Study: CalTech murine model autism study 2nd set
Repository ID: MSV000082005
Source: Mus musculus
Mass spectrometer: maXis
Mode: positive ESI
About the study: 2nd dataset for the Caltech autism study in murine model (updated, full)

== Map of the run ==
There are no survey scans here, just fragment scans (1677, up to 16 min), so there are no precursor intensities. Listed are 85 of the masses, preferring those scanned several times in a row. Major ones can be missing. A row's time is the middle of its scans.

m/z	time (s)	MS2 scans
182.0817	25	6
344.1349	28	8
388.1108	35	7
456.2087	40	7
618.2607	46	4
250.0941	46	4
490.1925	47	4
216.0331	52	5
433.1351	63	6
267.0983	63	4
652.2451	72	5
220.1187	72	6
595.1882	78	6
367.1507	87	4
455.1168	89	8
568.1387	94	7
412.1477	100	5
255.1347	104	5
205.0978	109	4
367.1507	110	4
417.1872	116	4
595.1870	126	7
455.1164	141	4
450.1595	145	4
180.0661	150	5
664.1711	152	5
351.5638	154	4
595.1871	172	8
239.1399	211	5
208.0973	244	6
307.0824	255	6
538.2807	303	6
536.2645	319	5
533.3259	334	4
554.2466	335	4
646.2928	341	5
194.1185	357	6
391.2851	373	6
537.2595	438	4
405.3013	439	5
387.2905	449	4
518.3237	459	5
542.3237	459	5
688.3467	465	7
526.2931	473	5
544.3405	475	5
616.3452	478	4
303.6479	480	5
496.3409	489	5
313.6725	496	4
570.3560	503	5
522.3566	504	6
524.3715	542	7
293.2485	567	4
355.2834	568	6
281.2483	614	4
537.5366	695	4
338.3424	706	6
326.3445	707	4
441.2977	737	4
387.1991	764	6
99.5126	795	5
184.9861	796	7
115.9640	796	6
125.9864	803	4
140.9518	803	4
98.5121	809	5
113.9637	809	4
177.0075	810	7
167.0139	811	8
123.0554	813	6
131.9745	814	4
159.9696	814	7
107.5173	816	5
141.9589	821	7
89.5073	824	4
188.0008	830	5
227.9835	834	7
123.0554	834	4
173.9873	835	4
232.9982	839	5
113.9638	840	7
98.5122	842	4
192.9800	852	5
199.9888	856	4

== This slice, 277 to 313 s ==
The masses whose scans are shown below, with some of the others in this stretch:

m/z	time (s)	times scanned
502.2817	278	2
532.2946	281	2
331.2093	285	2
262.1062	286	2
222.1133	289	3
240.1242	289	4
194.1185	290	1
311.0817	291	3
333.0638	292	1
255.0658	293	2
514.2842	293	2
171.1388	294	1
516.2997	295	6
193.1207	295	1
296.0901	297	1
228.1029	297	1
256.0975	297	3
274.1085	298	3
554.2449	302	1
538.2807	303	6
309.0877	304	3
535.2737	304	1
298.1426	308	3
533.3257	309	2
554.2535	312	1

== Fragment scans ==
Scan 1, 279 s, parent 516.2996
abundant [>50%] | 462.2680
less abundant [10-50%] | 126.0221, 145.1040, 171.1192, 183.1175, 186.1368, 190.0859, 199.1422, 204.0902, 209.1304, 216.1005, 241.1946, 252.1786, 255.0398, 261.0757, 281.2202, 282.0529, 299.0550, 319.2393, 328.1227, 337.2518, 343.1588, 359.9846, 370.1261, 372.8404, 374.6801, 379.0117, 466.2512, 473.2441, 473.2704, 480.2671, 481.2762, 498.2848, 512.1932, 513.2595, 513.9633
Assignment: The ion is C26H46NO7S+.

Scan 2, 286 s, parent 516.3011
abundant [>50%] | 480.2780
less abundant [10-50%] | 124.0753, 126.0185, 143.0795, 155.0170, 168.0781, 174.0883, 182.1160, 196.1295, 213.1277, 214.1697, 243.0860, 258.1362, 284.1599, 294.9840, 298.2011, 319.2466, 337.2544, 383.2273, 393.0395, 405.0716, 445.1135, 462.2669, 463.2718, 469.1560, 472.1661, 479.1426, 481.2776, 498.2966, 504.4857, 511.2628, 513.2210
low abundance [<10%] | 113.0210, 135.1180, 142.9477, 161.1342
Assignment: Likely formula C26H45NO7S ([M+H]+, ion C26H46NO7S+). Confidence 0.75. Likely class: Steroids and steroid derivatives.
Chance of each structure for C26H45NO7S [M+H]+: taurohyocholic acid, CC(CCC(=O)NCCS(=O)(=O)O)C1CCC2C3C(O)C(O)C4CC(O)CCC4(C)C3CCC12C (15%) | CC(CCC(=O)NCCS(=O)(=O)O)C1CCC2C3(O)CCC4CC(O)CCC4(C)C3CC(O)C12C (5%) | other (80%)
Fragment ions: 480.2780 C26H42NO5S+ loss of 2 H2O | 463.2718 C23H43O7S+ loss of C3H3N | 462.2669 C26H40NO4S+ loss of 3 H2O | 383.2273 C21H35O4S+ | 298.2011 C16H28NO4+ | 243.0860 C11H15O6+ | 213.1277 C15H17O+ | 168.0781 C9H12O3+• | 155.0170 C7H7O2S+ | 135.1180 C10H15+ | 126.0185 C5H4NO3+ | 124.0753 C7H10NO+

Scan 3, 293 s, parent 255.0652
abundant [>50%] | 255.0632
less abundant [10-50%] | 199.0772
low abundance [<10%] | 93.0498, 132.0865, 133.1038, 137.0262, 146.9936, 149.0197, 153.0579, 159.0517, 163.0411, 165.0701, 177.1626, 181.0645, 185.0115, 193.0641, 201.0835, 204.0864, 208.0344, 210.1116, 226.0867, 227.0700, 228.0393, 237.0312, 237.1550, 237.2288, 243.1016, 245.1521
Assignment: Neutral losses: CO to 227.0700, C2H2O3 to 181.0645. Formula: undetermined. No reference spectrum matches.

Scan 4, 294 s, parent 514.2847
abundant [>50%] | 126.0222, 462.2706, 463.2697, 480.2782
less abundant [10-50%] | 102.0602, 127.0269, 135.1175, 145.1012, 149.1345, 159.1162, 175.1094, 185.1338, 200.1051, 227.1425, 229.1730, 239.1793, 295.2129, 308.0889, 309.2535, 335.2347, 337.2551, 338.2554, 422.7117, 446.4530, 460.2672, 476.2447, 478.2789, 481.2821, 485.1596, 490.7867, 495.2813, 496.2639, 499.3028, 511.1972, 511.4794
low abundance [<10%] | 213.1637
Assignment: The ion is C26H44NO7S+. A better scan would help confirm this.

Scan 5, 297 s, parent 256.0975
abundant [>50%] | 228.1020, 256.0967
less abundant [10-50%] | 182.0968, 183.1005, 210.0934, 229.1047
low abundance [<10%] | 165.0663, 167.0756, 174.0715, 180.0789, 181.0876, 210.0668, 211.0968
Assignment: Ion formula probably C15H14NO3+. Confidence 0.77.
Fragment ions: 256.0967 C15H14NO3+ (precursor) | 228.1020 C14H14NO2+ loss of CO | 182.0968 C13H12N+ loss of C2H2O3

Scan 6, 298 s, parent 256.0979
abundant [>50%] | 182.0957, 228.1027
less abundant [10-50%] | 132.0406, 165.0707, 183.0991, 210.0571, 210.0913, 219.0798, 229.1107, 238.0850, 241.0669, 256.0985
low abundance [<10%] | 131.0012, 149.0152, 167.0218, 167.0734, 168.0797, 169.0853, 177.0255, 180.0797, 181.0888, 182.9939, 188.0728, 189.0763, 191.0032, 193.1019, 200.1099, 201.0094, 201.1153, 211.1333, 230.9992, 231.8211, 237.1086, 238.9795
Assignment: Likely formula C15H13NO3 ([M+H]+, ion C15H14NO3+). Confidence 0.81.
Fragment ions: 256.0985 C15H14NO3+ (precursor) | 238.0850 C15H12NO2+ loss of H2O | 228.1027 C14H14NO2+ loss of CO | 210.0913 C14H12NO+ loss of CH2O2 | 182.0957 C13H12N+ loss of C2H2O3 | 165.0707 C13H9+ loss of C2H5NO3

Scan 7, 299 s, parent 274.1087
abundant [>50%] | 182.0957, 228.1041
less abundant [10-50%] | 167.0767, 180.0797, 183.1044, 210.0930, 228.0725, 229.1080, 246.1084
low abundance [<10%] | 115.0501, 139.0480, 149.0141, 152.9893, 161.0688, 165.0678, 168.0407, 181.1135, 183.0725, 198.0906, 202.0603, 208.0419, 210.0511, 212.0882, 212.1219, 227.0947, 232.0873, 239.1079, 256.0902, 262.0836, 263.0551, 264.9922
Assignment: Likely formula C15H15NO4 ([M+H]+, ion C15H16NO4+).

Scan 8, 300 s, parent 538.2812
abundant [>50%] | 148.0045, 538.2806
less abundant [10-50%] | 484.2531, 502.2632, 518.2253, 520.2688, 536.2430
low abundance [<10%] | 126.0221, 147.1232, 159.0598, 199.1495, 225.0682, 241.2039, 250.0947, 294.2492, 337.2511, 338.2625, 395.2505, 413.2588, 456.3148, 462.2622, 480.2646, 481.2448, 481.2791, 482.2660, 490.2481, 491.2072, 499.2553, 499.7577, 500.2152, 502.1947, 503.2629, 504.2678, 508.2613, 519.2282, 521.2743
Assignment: Likely formula C26H45NO7S ([M+Na]+, ion C26H45NNaO7S+). Confidence 0.94. Likely class: Steroids and steroid derivatives.
Fragment ions: 538.2806 C26H45NNaO7S+ (precursor) | 520.2688 C26H43NNaO6S+ loss of H2O | 413.2588 C19H41O7S+ | 395.2505 C22H37NO3S+• | 199.1495 C15H19+ | 148.0045 C2H7NNaO3S+ | 126.0221 C2H8NO3S+

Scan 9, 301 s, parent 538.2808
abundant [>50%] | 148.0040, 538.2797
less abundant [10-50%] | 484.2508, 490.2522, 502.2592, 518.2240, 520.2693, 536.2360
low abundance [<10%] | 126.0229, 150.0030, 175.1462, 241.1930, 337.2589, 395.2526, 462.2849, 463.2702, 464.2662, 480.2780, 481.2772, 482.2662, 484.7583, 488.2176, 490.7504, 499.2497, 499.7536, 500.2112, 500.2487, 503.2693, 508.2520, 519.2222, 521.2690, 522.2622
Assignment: Likely formula C26H45NO7S ([M+Na]+, ion C26H45NNaO7S+). Confidence 0.93. Likely class: Steroids and steroid derivatives.
Fragment ions: 538.2797 C26H45NNaO7S+ (precursor) | 520.2693 C26H43NNaO6S+ loss of H2O | 337.2589 C17H37O6+ | 126.0229 C2H8NO3S+

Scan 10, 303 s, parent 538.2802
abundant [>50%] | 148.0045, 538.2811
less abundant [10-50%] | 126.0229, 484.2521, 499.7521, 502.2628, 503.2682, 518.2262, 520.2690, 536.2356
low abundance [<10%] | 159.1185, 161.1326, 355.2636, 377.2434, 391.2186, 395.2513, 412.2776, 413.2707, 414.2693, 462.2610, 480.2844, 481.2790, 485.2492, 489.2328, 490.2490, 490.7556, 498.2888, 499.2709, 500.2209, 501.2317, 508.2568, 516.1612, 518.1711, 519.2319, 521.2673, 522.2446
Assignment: Likely formula C26H45NO7S ([M+Na]+, ion C26H45NNaO7S+). Confidence 0.95. Likely class: Steroids and steroid derivatives.
Fragment ions: 538.2811 C26H45NNaO7S+ (precursor) | 520.2690 C26H43NNaO6S+ loss of H2O | 414.2693 C22H40NO4S+ | 161.1326 C12H17+ | 148.0045 C2H7NNaO3S+ | 126.0229 C2H8NO3S+

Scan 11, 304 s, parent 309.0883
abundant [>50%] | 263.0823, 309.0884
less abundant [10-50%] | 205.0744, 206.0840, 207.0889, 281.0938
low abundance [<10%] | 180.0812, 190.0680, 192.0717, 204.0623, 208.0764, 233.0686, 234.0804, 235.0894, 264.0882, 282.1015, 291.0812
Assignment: [M+H]+ of C17H12N2O4; a weak lead is Flazin, O=C(O)c1cc2c([nH]c3ccccc32)c(-c2ccc(CO)o2)n1 or something close to it. Confidence 0.52. Likely class: Harmala alkaloids.
Chance of each structure for C17H12N2O4 [M+H]+: Flazin, O=C(O)c1cc2c([nH]c3ccccc32)c(-c2ccc(CO)o2)n1 (49%) | other (51%)
Fragment ions: 309.0884 C17H13N2O4+ (precursor) | 281.0938 C16H13N2O3+ loss of CO | 263.0823 C16H11N2O2+ loss of CH2O2 | 206.0840 C14H10N2+• | 180.0812 C13H10N+

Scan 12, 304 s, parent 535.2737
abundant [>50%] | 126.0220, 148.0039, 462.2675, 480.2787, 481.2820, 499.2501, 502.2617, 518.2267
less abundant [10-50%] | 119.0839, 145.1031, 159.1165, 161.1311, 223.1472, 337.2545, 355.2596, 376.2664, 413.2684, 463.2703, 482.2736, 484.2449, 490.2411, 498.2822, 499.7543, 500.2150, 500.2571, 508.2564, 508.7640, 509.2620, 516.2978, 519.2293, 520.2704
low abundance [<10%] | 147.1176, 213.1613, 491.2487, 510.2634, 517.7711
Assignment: Neutral losses: 2 H2O to 499.2501. Low-mass fragments fit 159.1165 C12H15+, 147.1176 C11H15+. Formula: undetermined. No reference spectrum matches.

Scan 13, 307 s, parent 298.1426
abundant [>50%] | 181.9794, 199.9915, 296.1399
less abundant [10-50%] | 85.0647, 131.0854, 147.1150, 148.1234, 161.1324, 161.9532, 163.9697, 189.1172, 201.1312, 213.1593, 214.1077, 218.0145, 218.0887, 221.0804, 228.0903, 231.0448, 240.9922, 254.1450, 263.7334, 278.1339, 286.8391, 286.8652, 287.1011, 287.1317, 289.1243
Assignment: Low-mass fragments fit 161.1324 C12H17+, 131.0854 C10H11+. Formula: undetermined. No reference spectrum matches.

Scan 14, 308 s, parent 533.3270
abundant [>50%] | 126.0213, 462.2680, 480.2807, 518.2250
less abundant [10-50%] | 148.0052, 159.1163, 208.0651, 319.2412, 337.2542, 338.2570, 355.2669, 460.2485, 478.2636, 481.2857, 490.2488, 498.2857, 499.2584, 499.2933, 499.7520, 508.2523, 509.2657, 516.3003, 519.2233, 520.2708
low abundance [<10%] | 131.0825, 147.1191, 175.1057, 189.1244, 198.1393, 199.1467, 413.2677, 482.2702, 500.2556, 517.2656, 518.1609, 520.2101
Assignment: [M+NH4]+ of C26H45NO7S; a weak lead is taurohyocholic acid, CC(CCC(=O)NCCS(=O)(=O)O)C1CCC2C3C(O)C(O)C4CC(O)CCC4(C)C3CCC12C or something close to it. Confidence 0.55. Likely class: Steroids and steroid derivatives.
Chance of each structure for C26H45NO7S [M+NH4]+: taurohyocholic acid, CC(CCC(=O)NCCS(=O)(=O)O)C1CCC2C3C(O)C(O)C4CC(O)CCC4(C)C3CCC12C (12%) | other (88%)
Fragment ions: 516.3003 C26H46NO7S+ loss of NH3 | 498.2857 C26H44NO6S+ loss of H2O + NH3 | 480.2807 C26H42NO5S+ loss of 2 H2O + NH3 | 462.2680 C26H40NO4S+ | 460.2485 C23H40O7S+• | 355.2669 C21H39O2S+ | 208.0651 C7H14NO4S+ | 189.1244 C8H17N2O3+ | 159.1163 C12H15+ | 131.0825 C5H11N2O2+

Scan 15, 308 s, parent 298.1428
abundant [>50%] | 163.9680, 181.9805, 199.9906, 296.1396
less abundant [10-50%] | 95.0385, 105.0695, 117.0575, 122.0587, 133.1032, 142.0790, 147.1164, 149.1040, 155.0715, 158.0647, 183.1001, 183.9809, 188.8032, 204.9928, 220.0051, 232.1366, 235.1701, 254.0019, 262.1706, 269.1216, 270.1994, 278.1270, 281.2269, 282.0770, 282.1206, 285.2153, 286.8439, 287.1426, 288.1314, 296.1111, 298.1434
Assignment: Low-mass fragments fit 147.1164 C11H15+, 105.0695 C8H9+. Formula: undetermined. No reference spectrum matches.

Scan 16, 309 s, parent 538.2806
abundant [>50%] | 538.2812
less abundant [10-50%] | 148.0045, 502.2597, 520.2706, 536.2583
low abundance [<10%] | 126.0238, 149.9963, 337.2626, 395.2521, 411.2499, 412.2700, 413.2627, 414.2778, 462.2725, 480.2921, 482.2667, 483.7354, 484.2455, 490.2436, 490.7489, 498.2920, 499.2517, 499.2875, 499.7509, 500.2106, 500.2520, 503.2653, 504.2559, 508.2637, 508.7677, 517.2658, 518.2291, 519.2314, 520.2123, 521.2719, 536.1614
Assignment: Likely formula C26H45NO7S ([M+Na]+, ion C26H45NNaO7S+). Confidence 0.80. Likely class: Steroids and steroid derivatives.
Fragment ions: 538.2812 C26H45NNaO7S+ (precursor) | 520.2706 C26H43NNaO6S+ loss of H2O | 498.2920 C26H44NO6S+ loss of HNaO | 480.2921 C24H43NNaO7+ loss of C2H2S | 148.0045 C2H7NNaO3S+

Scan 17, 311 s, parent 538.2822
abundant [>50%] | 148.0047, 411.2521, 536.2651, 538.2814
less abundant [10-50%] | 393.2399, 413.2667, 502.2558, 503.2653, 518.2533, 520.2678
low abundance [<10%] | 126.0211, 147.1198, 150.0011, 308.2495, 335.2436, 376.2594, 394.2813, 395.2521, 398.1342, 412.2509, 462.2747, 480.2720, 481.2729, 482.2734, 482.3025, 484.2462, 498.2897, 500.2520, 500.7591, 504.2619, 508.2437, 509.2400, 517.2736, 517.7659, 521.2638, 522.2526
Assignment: Likely formula C26H45NO7S ([M+Na]+, ion C26H45NNaO7S+). Confidence 0.93. Likely class: Steroids and steroid derivatives.
Chance of each structure for C26H45NO7S [M+Na]+: taurohyocholic acid, CC(CCC(=O)NCCS(=O)(=O)O)C1CCC2C3C(O)C(O)C4CC(O)CCC4(C)C3CCC12C (16%) | Taurocholic acid, CC(CCC(=O)NCCS(=O)(=O)O)C1CCC2C3C(O)CC4CC(O)CCC4(C)C3CC(O)C12C (12%) | CC(CCC(=O)NCCS(=O)(=O)O)C1CCC2C3CC(O)C4CC(O)CCC4(C)C3CC(O)C12C (4%) | CC(CCC(=O)NCCS(=O)(=O)O)C1CCC2C3C(O)CC4CC(O)CCC4(C)C3C(O)CC12C (3%) | other (65%)
Fragment ions: 538.2814 C26H45NNaO7S+ (precursor) | 522.2526 C25H41NNaO7S+ loss of CH4 | 520.2678 C26H43NNaO6S+ loss of H2O | 413.2667 C24H38NaO4+ | 394.2813 C19H40NO7+ | 335.2436 C17H35O6+ | 148.0047 C2H7NNaO3S+ | 126.0211 C2H8NO3S+

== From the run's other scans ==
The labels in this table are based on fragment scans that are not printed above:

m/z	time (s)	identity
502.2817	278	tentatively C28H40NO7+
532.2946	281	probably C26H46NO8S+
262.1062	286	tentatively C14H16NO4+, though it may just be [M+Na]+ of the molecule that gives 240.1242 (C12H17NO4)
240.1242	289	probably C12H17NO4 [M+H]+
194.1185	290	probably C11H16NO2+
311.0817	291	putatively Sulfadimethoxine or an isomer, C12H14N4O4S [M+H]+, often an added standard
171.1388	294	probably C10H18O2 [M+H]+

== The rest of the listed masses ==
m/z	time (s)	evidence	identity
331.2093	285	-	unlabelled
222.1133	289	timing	probably [M+H-H2O]+ of the molecule that gives 240.1242 (C12H17NO4)
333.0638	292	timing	probably [M+Na]+ of the molecule that gives 311.0817 (putatively Sulfadimethoxine or an isomer), often an added standard
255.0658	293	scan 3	unlabelled
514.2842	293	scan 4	probably C26H44NO7S+
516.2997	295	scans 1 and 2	probably C26H45NO7S [M+H]+
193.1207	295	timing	probably [M+Na]+ of the molecule that gives 171.1388 (C10H18O2)
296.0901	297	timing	probably [M+Na]+ of the molecule that gives 274.1085 (C15H15NO4)
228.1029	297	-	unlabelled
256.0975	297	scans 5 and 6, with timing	probably [M+H-H2O]+ of the molecule that gives 274.1085 (C15H15NO4)
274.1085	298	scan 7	probably C15H15NO4 [M+H]+
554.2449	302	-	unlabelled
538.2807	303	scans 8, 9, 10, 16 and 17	probably C26H45NO7S [M+Na]+
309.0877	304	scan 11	tentatively Flazin or an isomer, C17H12N2O4 [M+H]+
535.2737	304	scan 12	unlabelled
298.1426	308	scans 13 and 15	unlabelled
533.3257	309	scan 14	tentatively taurohyocholic acid or an isomer, C26H45NO7S [M+NH4]+
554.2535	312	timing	probably [M+K]+ of the molecule that gives 533.3257 (tentatively taurohyocholic acid or an isomer)

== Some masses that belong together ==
- At 289 s, 2 masses probably come from one molecule, C12H17NO4: 240.1242 [M+H]+ and 222.1133 [M+H-H2O]+.
- At 291 s, 2 masses probably come from one molecule, putatively Sulfadimethoxine or an isomer (C12H14N4O4S), often an added standard: 311.0817 [M+H]+ and 333.0638 [M+Na]+.
- At 294 s, 2 masses probably come from one molecule, C10H18O2: 171.1388 [M+H]+ and 193.1207 [M+Na]+.
- At 298 s, 3 masses probably come from one molecule, C15H15NO4: 274.1085 [M+H]+, 296.0901 [M+Na]+ and 256.0975 [M+H-H2O]+.
- At 309 s, 2 masses probably come from one molecule, tentatively taurohyocholic acid or an isomer (C26H45NO7S): 533.3257 [M+NH4]+ and 554.2535 [M+K]+.